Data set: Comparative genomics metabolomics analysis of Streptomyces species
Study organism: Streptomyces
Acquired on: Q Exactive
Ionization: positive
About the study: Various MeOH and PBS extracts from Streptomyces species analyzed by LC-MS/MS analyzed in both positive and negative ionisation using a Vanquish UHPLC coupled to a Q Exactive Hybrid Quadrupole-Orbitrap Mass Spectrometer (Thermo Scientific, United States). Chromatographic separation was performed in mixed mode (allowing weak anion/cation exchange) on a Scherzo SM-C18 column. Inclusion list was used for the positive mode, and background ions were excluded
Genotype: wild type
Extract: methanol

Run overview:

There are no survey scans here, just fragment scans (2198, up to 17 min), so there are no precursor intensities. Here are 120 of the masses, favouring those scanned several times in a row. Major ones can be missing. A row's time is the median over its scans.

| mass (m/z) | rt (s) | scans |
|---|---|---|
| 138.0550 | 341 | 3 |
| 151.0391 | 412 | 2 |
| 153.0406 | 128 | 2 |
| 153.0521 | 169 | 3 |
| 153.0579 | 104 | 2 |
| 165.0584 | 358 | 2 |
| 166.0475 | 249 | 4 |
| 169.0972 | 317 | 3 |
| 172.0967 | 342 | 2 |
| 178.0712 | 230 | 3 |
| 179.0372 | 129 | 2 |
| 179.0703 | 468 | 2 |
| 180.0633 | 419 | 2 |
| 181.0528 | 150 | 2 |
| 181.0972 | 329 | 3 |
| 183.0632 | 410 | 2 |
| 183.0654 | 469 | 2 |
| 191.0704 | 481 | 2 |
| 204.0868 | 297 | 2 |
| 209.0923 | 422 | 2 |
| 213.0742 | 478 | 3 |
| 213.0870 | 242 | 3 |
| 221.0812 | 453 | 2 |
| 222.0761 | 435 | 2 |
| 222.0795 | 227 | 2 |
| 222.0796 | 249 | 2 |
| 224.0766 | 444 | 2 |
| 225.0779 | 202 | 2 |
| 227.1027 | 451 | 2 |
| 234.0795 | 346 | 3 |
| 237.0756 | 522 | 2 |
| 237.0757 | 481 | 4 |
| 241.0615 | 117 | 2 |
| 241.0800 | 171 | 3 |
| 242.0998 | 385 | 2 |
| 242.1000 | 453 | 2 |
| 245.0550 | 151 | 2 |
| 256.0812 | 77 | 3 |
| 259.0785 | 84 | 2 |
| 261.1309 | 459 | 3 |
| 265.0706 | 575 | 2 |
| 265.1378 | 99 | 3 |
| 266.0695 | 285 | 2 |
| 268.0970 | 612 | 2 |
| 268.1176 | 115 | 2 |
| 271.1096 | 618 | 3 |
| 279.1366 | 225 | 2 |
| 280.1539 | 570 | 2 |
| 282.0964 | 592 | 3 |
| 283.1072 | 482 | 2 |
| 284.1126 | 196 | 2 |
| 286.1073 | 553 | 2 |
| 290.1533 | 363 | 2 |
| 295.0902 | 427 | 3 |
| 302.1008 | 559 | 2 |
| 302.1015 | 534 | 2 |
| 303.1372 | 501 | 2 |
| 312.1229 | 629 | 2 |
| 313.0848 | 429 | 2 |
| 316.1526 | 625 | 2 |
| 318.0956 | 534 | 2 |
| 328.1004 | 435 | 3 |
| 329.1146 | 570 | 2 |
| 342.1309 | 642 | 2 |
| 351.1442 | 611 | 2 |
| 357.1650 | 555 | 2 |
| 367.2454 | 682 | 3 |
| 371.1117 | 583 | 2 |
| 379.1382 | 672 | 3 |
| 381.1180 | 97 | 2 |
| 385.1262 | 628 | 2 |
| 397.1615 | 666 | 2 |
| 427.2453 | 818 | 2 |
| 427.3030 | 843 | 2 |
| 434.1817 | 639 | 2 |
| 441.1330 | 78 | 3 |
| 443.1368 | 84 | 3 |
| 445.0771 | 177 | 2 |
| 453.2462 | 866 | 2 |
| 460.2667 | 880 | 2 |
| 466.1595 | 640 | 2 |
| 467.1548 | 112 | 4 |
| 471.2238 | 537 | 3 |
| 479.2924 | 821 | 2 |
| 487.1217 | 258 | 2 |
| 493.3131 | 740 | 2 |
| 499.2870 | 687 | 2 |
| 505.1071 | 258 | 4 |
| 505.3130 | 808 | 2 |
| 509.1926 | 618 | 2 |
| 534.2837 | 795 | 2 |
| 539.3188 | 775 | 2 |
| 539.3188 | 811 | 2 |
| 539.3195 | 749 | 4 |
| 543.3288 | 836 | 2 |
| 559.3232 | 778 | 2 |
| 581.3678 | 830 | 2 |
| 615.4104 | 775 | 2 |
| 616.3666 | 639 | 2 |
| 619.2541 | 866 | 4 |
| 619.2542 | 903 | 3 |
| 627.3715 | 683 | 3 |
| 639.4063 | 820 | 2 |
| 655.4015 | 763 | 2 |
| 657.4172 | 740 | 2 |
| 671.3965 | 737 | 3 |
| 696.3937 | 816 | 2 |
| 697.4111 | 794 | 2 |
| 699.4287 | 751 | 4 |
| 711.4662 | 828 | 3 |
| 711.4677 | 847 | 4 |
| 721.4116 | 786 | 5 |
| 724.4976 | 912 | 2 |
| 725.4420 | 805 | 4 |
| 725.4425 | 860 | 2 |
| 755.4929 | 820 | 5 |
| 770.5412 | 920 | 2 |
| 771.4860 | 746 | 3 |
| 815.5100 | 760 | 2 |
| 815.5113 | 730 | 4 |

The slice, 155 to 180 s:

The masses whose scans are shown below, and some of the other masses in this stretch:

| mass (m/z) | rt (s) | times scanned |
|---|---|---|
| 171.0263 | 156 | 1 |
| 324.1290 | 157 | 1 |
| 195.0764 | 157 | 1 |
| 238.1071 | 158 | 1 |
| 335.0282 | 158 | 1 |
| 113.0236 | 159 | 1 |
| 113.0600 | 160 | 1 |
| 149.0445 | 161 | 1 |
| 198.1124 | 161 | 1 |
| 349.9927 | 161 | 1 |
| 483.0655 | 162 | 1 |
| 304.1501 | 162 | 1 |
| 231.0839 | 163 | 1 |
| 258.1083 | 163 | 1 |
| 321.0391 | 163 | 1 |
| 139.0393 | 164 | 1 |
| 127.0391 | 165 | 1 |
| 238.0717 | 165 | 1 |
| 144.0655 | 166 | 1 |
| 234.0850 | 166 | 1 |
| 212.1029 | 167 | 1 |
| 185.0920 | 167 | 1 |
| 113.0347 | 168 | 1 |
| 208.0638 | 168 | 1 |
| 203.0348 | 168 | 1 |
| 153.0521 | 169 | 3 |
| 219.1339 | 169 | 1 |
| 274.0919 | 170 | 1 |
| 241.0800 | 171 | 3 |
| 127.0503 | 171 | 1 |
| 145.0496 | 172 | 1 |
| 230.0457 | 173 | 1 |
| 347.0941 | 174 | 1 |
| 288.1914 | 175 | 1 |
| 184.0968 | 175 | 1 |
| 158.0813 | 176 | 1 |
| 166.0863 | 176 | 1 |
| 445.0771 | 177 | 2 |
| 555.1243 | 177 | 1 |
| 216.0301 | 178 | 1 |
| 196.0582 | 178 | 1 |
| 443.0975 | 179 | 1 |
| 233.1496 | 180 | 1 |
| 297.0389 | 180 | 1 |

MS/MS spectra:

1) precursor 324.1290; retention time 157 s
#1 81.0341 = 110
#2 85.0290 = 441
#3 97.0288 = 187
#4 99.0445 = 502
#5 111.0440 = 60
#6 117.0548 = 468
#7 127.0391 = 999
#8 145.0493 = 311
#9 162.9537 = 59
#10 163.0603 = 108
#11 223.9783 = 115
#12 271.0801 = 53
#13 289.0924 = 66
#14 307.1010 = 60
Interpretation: Ion C12H22NO9+, likely [M+NH4]+ of C12H18O9; structure open. Estimated probability 0.95.
Assigned peaks:
81.0341 C5H5O+
85.0290 C4H5O2+
97.0288 C5H5O2+
99.0445 C5H7O2+
111.0440 C6H7O2+
117.0548 C5H9O3+
127.0391 C6H7O3+
145.0493 C6H9O4+
163.0603 C6H11O5+
289.0924 C12H17O8+ (H2O + NH3 lost)

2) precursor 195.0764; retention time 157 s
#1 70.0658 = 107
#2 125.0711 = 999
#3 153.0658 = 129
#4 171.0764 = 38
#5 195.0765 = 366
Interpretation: Composition C9H11N2O3+; not identified further. Estimated probability 1.00.
Assigned peaks:
70.0658 C4H8N+
125.0711 C6H9N2O+ (C3H2O2 lost)
153.0658 C7H9N2O2+ (C2H2O lost)
195.0765 precursor

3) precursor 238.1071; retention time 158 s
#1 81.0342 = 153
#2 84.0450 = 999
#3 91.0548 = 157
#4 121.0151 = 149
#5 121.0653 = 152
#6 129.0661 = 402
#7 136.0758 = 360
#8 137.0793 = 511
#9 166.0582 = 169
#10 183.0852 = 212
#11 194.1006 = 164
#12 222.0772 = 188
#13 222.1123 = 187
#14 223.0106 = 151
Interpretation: Ion formula probably C12H16NO4+.

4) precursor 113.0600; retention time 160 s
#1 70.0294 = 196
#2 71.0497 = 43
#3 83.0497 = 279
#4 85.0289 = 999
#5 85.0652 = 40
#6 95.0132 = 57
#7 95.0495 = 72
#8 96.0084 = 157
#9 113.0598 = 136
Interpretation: Composition C6H9O2+; not identified further. Estimated probability 1.00.
Assigned peaks:
71.0497 C4H7O+ (C2H2O lost)
83.0497 C5H7O+ (CH2O lost)
85.0289 C4H5O2+ (C2H4 lost)
85.0652 C5H9O+ (CO lost)
95.0495 C6H7O+ (H2O lost)
113.0598 precursor

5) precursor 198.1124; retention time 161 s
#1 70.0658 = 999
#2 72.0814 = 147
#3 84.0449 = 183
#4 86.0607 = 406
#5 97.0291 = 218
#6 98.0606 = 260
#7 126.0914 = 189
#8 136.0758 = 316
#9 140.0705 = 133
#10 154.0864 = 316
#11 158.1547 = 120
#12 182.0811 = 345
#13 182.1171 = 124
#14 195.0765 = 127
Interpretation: Composition C10H16NO3+; not identified further. Estimated probability 0.95.
Assigned peaks:
70.0658 C4H8N+
72.0814 C4H10N+
84.0449 C4H6NO+
86.0607 C4H8NO+
97.0291 C5H5O2+
98.0606 C5H8NO+
126.0914 C7H12NO+ (C3H4O2 lost)
136.0758 C8H10NO+ (C2H6O2 lost)
140.0705 C7H10NO2+ (C3H6O lost)
154.0864 C8H12NO2+ (C2H4O lost)
182.0811 C9H12NO3+ (CH4 lost)

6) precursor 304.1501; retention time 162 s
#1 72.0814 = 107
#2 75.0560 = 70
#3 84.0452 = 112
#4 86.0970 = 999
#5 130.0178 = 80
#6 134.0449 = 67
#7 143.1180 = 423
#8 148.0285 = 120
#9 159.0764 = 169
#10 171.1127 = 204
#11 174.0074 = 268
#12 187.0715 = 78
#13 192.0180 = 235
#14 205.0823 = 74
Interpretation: Ion C12H22N3O6+, likely [M+H]+ of C12H21N3O6; structure open. Estimated probability 0.94.
Ranked candidates for C12H21N3O6 [M+H]+:
Gly-Ile-Asp, CCC(C)C(NC(=O)CN)C(=O)NC(CC(=O)O)C(=O)O (0.25)
Gly-Leu-Asp, CC(C)CC(NC(=O)CN)C(=O)NC(CC(=O)O)C(=O)O (0.08)
something else (0.67)
Assigned peaks:
72.0814 C4H10N+
75.0560 C2H7N2O+
84.0452 C4H6NO+
86.0970 C5H12N+
134.0449 C4H8NO4+
143.1180 C7H15N2O+
159.0764 C6H11N2O3+
171.1127 C8H15N2O2+
187.0715 C7H11N2O4+
205.0823 C7H13N2O5+ (C5H9NO lost)

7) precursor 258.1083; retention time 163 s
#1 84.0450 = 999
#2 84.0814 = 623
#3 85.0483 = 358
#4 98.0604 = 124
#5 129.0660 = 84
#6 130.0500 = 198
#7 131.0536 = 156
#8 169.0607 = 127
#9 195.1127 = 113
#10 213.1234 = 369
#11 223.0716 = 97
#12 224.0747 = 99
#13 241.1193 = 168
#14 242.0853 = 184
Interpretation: Ion C10H16N3O5+, likely [M+H]+ of C10H15N3O5; structure open. Estimated probability 0.89.
Assigned peaks:
84.0450 C4H6NO+
84.0814 C5H10N+
98.0604 C5H8NO+
129.0660 C5H9N2O2+
130.0500 C5H8NO3+
169.0607 C7H9N2O3+ (C3H7NO2 lost)
223.0716 C10H11N2O4+ (H2O + NH3 lost)

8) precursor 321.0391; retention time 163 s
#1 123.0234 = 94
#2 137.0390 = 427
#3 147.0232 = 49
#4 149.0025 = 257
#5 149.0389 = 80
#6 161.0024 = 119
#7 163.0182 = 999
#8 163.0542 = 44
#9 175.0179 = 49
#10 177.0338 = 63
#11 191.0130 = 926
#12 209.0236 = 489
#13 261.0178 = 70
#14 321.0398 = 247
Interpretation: Tentative formulas, best first: C10H13N2O8S+, score 0.15.

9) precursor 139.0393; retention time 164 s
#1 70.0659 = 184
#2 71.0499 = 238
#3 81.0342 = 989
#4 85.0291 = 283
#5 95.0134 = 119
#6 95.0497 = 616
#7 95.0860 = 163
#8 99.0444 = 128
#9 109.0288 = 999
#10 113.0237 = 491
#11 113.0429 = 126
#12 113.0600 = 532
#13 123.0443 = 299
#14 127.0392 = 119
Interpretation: Neutral losses: CH2O to 109.0288, CO2 to 95.0497. Low-mass fragments fit 123.0443 C7H7O2+, 113.0237 C5H5O3+, 109.0288 C6H5O2+, 99.0444 C5H7O2+, 95.0497 C6H7O+, 95.0134 C5H3O2+, 85.0291 C4H5O2+, 81.0342 C5H5O+, 71.0499 C4H7O+.

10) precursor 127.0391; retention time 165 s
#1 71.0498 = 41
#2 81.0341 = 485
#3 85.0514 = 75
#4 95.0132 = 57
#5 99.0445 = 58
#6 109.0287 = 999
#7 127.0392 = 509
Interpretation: Composition C6H7O3+; not identified further. Estimated probability 1.00.
Assigned peaks:
71.0498 C4H7O+ (C2O2 lost)
81.0341 C5H5O+ (CH2O2 lost)
95.0132 C5H3O2+ (CH4O lost)
99.0445 C5H7O2+ (CO lost)
109.0287 C6H5O2+ (H2O lost)
127.0392 precursor

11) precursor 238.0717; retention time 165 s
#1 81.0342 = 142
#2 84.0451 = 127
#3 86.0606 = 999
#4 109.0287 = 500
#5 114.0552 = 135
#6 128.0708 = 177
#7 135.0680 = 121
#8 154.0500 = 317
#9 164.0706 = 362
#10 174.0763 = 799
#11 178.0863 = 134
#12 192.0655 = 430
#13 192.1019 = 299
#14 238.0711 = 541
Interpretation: Ion formula probably C11H12NO5+. Estimated probability 0.79.
Assigned peaks:
81.0342 C5H5O+
84.0451 C4H6NO+
86.0606 C4H8NO+
109.0287 C6H5O2+
114.0552 C5H8NO2+
135.0680 C8H9NO+•
154.0500 C7H8NO3+ (C4H4O2 lost)
164.0706 C9H10NO2+ (C2H2O3 lost)
192.0655 C10H10NO3+ (CH2O2 lost)
238.0711 precursor

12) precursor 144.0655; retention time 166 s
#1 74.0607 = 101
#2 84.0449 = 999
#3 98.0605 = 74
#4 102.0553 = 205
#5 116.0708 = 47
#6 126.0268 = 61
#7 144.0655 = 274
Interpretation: Composition C6H10NO3+; not identified further. Estimated probability 0.99.
Assigned peaks:
74.0607 C3H8NO+ (C3H2O2 lost)
84.0449 C4H6NO+ (C2H4O2 lost)
98.0605 C5H8NO+ (CH2O2 lost)
102.0553 C4H8NO2+ (C2H2O lost)
116.0708 C5H10NO2+ (CO lost)
144.0655 precursor

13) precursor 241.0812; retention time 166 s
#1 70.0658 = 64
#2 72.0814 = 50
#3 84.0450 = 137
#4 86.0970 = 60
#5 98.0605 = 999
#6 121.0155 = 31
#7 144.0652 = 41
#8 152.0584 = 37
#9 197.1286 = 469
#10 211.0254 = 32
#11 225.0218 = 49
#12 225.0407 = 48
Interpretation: Ion formula probably C10H13N2O5+. Estimated probability 0.68.
Assigned peaks:
70.0658 C4H8N+
72.0814 C4H10N+
84.0450 C4H6NO+
98.0605 C5H8NO+
144.0652 C6H10NO3+ (C4H3NO2 lost)

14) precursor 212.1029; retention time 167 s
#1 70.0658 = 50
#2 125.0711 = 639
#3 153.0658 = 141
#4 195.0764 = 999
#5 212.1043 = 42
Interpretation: Ion C9H14N3O3+, likely [M+H]+ of C9H13N3O3; structure open. Estimated probability 0.97. Likely class: Carboxylic acids and derivatives.
Ranked candidates for C9H13N3O3 [M+H]+:
NC(=O)CC1NC(=O)C2CCCN2C1=O (in silico) (0.12)
something else (0.88)
Assigned peaks:
70.0658 C4H8N+
125.0711 C6H9N2O+ (C3H5NO2 lost)
153.0658 C7H9N2O2+ (C2H5NO lost)
195.0764 C9H11N2O3+ (NH3 lost)
212.1043 precursor

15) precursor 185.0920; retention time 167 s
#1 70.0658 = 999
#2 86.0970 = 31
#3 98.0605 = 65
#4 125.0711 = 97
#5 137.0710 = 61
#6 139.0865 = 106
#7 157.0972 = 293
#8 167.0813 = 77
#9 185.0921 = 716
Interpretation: Ion C8H13N2O3+, likely [M+H]+ of C8H12N2O3; structure open. Estimated probability 0.72.
Ranked candidates for C8H12N2O3 [M+H]+:
O=C1NC(CO)C(=O)N2CCCC12 (0.17)
something else (0.83)
Assigned peaks:
70.0658 C4H8N+
98.0605 C5H8NO+ (C3H5NO2 lost)
125.0711 C6H9N2O+ (C2H4O2 lost)
137.0710 C7H9N2O+ (CH4O2 lost)
139.0865 C7H11N2O+ (CH2O2 lost)
157.0972 C7H13N2O2+ (CO lost)
167.0813 C8H11N2O2+ (H2O lost)
185.0921 precursor

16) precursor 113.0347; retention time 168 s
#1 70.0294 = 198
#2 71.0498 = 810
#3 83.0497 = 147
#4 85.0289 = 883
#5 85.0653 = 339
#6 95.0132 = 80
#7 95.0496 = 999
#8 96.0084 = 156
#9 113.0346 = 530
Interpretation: Ion C4H5N2O2+, likely [M+H]+ of C4H4N2O2; structure open.

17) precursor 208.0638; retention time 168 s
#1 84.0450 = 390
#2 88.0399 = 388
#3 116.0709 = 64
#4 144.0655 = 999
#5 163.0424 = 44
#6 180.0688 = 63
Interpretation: Ion C7H14NO4S+, likely [M+H]+ of C7H13NO4S; structure open. Estimated probability 0.98.
Assigned peaks:
84.0450 C4H6NO+
88.0399 C3H6NO2+
116.0709 C5H10NO2+ (C2H4O2S lost)
144.0655 C6H10NO3+ (CH4OS lost)
163.0424 C6H11O3S+ (CH3NO lost)
180.0688 C6H14NO3S+ (CO lost)

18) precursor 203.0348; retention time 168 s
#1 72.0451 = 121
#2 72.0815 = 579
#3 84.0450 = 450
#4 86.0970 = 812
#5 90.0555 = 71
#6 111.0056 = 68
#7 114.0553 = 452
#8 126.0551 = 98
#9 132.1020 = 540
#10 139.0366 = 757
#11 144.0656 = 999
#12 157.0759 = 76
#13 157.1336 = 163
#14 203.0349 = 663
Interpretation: Low-mass fragments fit 126.0551 C6H8NO2+, 114.0553 C5H8NO2+, 84.0450 C4H6NO+, 72.0451 C3H6NO+. Often a marker: 84.0450 (glutamate or glutamine fragment); isomers are possible.

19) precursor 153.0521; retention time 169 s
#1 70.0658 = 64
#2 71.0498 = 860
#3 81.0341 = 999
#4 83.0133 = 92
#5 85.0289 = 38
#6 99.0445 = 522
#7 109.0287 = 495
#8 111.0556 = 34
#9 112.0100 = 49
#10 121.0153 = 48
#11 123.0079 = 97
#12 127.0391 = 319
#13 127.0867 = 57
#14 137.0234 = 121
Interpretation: Ion C6H10NaO3+, likely [M+Na]+ of C6H10O3; structure open. Estimated probability 0.78.
Assigned peaks:
71.0498 C4H7O+ (C2H3NaO2 lost)
81.0341 C5H5O+
83.0133 C4H3O2+
99.0445 C5H7O2+ (CH3NaO lost)

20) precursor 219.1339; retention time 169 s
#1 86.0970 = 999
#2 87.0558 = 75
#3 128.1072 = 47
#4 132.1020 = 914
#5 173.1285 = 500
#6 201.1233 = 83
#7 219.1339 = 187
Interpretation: Ion C9H19N2O4+, likely [M+H]+ of C9H18N2O4; structure open. Estimated probability 0.96.
Assigned peaks:
86.0970 C5H12N+
87.0558 C3H7N2O+
128.1072 C7H14NO+ (C2H5NO3 lost)
132.1020 C6H14NO2+ (C3H5NO2 lost)
173.1285 C8H17N2O2+ (CH2O2 lost)
201.1233 C9H17N2O3+ (H2O lost)
219.1339 precursor

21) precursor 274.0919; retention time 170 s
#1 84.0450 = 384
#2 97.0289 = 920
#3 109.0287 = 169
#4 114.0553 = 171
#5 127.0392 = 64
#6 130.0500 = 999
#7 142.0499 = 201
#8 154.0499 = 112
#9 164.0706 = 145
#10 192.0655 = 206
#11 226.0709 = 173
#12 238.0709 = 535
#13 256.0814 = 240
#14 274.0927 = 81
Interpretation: Composition C11H16NO7+; not identified further. Estimated probability 0.99.
Ranked candidates for C11H17NO8 [M+H-H2O]+:
N-Fructosyl pyroglutamate, O=C(O)C1CCC(=O)N1CC1(O)OC(CO)C(O)C1O (0.12)
O=C(O)C1CCC(=O)N1CC1(O)OCC(O)C(O)C1O (0.07)
O=C(CN1C(=O)CCC1C(=O)O)C(O)C(O)C(O)CO (0.04)
something else (0.77)
Assigned peaks:
84.0450 C4H6NO+
97.0289 C5H5O2+
109.0287 C6H5O2+
114.0553 C5H8NO2+
127.0392 C6H7O3+
130.0500 C5H8NO3+
142.0499 C6H8NO3+
154.0499 C7H8NO3+
164.0706 C9H10NO2+
192.0655 C10H10NO3+
226.0709 C10H12NO5+ (CH4O2 lost)
238.0709 C11H12NO5+ (2 H2O lost)
256.0814 C11H14NO6+ (H2O lost)
274.0927 precursor

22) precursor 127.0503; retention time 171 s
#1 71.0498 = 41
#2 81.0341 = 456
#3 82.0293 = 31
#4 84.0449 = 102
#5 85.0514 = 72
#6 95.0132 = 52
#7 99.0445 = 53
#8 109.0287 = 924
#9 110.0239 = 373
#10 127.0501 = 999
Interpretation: Ion C5H7N2O2+, likely [M+H]+ of C5H6N2O2; structure open.

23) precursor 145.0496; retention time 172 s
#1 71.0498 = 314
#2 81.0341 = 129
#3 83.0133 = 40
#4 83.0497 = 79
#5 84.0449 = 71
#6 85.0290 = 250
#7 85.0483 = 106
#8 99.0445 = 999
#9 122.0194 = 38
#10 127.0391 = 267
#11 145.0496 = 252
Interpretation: Composition C6H9O4+; not identified further. Estimated probability 1.00.
Assigned peaks:
71.0498 C4H7O+ (C2H2O3 lost)
81.0341 C5H5O+ (CH2O2 + H2O lost)
83.0497 C5H7O+ (CH2O3 lost)
85.0290 C4H5O2+ (C2H4O2 lost)
99.0445 C5H7O2+ (CH2O2 lost)
127.0391 C6H7O3+ (H2O lost)
145.0496 precursor

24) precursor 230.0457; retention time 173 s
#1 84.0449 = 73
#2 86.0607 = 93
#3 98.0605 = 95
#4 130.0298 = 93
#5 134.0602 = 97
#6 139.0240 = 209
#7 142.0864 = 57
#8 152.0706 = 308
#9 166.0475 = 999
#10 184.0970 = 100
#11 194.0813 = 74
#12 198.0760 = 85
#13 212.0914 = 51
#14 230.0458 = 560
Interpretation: Comes out with scan 17, and the two masses fit one molecule, C7H13NO4S, as [M+H]+ there and [M+Na]+ here. That would make the ion C7H13NNaO4S+.
Ranked candidates for C7H13NO4S [M+Na]+:
N-Acetylmethionine sulfoxide, CC(=O)NC(CCS(C)=O)C(=O)O (0.44)
something else (0.56)
Assigned peaks:
84.0449 C4H6NO+
86.0607 C4H8NO+
98.0605 C5H8NO+
130.0298 C3H9NNaOS+
142.0864 C7H12NO2+ (HNaO2S lost)
166.0475 C6H9NNaO3+ (CH4OS lost)
230.0458 precursor

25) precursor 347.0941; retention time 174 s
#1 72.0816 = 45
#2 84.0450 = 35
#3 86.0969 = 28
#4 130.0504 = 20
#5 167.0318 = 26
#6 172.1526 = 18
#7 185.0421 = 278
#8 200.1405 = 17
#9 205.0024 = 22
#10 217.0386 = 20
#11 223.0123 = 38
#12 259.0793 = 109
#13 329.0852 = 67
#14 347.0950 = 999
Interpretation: Neutral losses: H2O to 329.0852, C6H10O5 to 185.0421. Low-mass fragments fit 130.0504 C5H8NO3+, 86.0969 C5H12N+, 84.0450 C4H6NO+.

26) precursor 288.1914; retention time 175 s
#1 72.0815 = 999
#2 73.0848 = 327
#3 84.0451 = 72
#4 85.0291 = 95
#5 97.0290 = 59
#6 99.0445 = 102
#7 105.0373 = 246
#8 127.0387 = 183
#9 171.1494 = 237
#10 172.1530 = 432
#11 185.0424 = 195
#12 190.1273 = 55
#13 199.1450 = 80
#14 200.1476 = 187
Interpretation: Ion C13H26N3O4+, likely [M+H]+ of C13H25N3O4; structure open. Estimated probability 0.85.
Ranked candidates for C13H25N3O4 [M+H]+:
Val-Ala-Val, CC(NC(=O)C(N)C(C)C)C(=O)NC(C(=O)O)C(C)C (0.35)
Val-Val-Ala, CC(NC(=O)C(NC(=O)C(N)C(C)C)C(C)C)C(=O)O (0.12)
something else (0.53)
Assigned peaks:
72.0815 C4H10N+
84.0451 C4H6NO+
85.0291 C4H5O2+
97.0290 C5H5O2+
99.0445 C5H7O2+
127.0387 C6H7O3+
171.1494 C9H19N2O+
199.1450 C10H19N2O2+ (C3H7NO2 lost)

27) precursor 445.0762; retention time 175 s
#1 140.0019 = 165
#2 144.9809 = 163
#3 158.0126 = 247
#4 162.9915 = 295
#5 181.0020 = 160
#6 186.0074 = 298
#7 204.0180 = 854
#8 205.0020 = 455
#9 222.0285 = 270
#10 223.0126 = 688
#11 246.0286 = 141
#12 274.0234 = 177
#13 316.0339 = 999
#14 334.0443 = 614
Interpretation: Reads as metal adduct ion. Estimated probability 0.61.

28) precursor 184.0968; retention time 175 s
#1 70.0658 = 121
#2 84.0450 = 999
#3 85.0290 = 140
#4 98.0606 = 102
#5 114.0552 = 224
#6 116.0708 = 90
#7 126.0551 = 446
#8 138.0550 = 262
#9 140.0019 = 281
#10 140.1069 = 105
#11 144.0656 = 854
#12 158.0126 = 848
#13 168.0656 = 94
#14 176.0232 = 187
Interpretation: Composition C9H14NO3+; not identified further. Estimated probability 0.99.
Assigned peaks:
70.0658 C4H8N+
84.0450 C4H6NO+
85.0290 C4H5O2+ (C5H9NO lost)
98.0606 C5H8NO+ (C4H6O2 lost)
114.0552 C5H8NO2+ (C4H6O lost)
116.0708 C5H10NO2+ (C4H4O lost)
126.0551 C6H8NO2+ (C3H6O lost)
138.0550 C7H8NO2+ (C2H6O lost)
140.1069 C8H14NO+ (CO2 lost)
144.0656 C6H10NO3+ (C3H4 lost)
168.0656 C8H10NO3+ (CH4 lost)

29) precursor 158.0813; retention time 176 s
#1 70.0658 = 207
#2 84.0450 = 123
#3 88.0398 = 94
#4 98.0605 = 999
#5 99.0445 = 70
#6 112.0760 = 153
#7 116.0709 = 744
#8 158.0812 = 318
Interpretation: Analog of N-acetyl-dl-glutamic acid (CC(=O)NC(CCC(=O)O)C(=O)O); mass difference -31.9898, -O2. Ion C7H12NO3+, neutral C7H11NO3. Likely change: two oxygens fewer. The scaffold is a hypothesis.
Assigned peaks:
70.0658 C4H8N+ (C3H4O3 lost)
84.0450 C4H6NO+ (C3H6O2 lost)
88.0398 C3H6NO2+ (C4H6O lost)
98.0605 C5H8NO+ (C2H4O2 lost)
112.0760 C6H10NO+ (CH2O2 lost)
116.0709 C5H10NO2+ (C2H2O lost)
158.0812 precursor

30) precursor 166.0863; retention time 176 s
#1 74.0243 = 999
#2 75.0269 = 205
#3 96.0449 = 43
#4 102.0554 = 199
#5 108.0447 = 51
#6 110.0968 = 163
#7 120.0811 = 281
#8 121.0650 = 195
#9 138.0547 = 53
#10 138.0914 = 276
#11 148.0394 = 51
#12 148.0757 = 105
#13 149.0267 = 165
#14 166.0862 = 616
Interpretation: Composition C9H12NO2+; not identified further. Estimated probability 0.98.
Assigned peaks:
74.0243 C2H4NO2+ (C7H8 lost)
96.0449 C5H6NO+ (C4H6O lost)
102.0554 C4H8NO2+ (C5H4 lost)
108.0447 C6H6NO+ (C3H6O lost)
110.0968 C7H12N+ (C2O2 lost)
120.0811 C8H10N+ (CH2O2 lost)
121.0650 C8H9O+ (CH3NO lost)
138.0547 C7H8NO2+ (C2H4 lost)
138.0914 C8H12NO+ (CO lost)
148.0757 C9H10NO+ (H2O lost)
166.0862 precursor

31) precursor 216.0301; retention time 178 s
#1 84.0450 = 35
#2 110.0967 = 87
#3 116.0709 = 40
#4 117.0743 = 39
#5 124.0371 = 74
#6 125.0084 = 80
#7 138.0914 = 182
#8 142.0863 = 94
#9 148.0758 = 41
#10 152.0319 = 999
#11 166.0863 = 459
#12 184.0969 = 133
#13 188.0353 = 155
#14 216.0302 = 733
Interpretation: Ion C6H11NNaO4S+, likely [M+Na]+ of C6H11NO4S; structure open. Estimated probability 0.97.
Assigned peaks:
116.0709 C5H10NO2+ (CHNaO2S lost)
124.0371 C4H7NNaO2+ (C2H4O2S lost)
152.0319 C5H7NNaO3+ (CH4OS lost)
188.0353 C5H11NNaO3S+ (CO lost)
216.0302 precursor

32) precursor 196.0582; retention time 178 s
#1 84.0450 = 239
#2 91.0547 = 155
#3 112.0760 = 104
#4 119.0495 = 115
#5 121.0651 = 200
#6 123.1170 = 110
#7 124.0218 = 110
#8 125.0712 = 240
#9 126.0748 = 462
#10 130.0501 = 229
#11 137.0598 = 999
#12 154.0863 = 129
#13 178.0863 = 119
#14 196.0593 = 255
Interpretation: Composition C7H11NNaO4+; not identified further. Another ion of the same compound would help confirm this.

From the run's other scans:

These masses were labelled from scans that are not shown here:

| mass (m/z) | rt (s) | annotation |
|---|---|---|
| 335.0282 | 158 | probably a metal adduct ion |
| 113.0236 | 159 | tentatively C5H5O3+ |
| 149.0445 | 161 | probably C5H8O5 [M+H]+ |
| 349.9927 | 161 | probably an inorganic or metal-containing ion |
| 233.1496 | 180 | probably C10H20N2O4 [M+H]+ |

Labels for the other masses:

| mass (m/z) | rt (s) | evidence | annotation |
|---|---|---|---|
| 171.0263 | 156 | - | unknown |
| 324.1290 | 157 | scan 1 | probably C12H18O9 [M+NH4]+ |
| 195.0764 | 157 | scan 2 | C9H11N2O3+ |
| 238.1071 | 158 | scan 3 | tentatively C12H16NO4+ |
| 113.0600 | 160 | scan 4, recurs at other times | C6H9O2+ (perhaps background, or a peak's tail) |
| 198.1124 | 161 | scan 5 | C10H16NO3+ |
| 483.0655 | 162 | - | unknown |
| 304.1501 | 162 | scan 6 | probably C12H21N3O6 [M+H]+ |
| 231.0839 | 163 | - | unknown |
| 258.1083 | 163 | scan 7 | probably C10H15N3O5 [M+H]+ |
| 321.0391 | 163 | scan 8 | unknown |
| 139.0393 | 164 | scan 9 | unknown |
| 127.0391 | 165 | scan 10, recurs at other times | C6H7O3+ (perhaps background, or a peak's tail) |
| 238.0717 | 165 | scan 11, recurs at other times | tentatively C11H12NO5+ (perhaps background, or a peak's tail) |
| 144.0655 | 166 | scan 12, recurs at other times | C6H10NO3+ (perhaps background, or a peak's tail) |
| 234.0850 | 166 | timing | probably [M+Na]+ of the molecule that gives 212.1029 (C9H13N3O3) |
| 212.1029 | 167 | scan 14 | probably C9H13N3O3 [M+H]+ |
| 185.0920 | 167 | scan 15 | probably C8H12N2O3 [M+H]+ |
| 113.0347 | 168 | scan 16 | probably C4H4N2O2 [M+H]+ |
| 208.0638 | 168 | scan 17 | probably C7H13NO4S [M+H]+ |
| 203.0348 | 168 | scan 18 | unknown |
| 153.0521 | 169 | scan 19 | probably C6H10O3 [M+Na]+ |
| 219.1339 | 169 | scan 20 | probably C9H18N2O4 [M+H]+ |
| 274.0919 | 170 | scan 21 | C11H16NO7+ |
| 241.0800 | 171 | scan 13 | tentatively C10H13N2O5+ |
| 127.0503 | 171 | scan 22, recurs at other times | probably C5H6N2O2 [M+H]+ (perhaps background, or a peak's tail) |
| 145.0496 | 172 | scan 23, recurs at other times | C6H9O4+ (perhaps background, or a peak's tail) |
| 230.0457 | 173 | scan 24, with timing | probably [M+Na]+ of the molecule that gives 208.0638 (C7H13NO4S) |
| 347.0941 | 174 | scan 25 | unknown |
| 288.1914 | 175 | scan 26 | probably C13H25N3O4 [M+H]+ |
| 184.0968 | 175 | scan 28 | C9H14NO3+ |
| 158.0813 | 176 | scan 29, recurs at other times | C7H12NO3+ (perhaps background, or a peak's tail) |
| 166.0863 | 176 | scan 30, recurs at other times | C9H12NO2+ (perhaps background, or a peak's tail) |
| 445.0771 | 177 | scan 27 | probably a metal adduct ion |
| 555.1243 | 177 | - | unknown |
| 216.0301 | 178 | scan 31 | probably C6H11NO4S [M+Na]+ |
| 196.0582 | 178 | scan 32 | probably C7H11NNaO4+ |
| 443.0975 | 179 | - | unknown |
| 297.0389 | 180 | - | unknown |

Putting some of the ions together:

- At 167 s, 2 masses probably come from one molecule, C9H13N3O3: 212.1029 [M+H]+ and 234.0850 [M+Na]+.
- At 168 s, 2 masses probably come from one molecule, C7H13NO4S: 208.0638 [M+H]+ and 230.0457 [M+Na]+.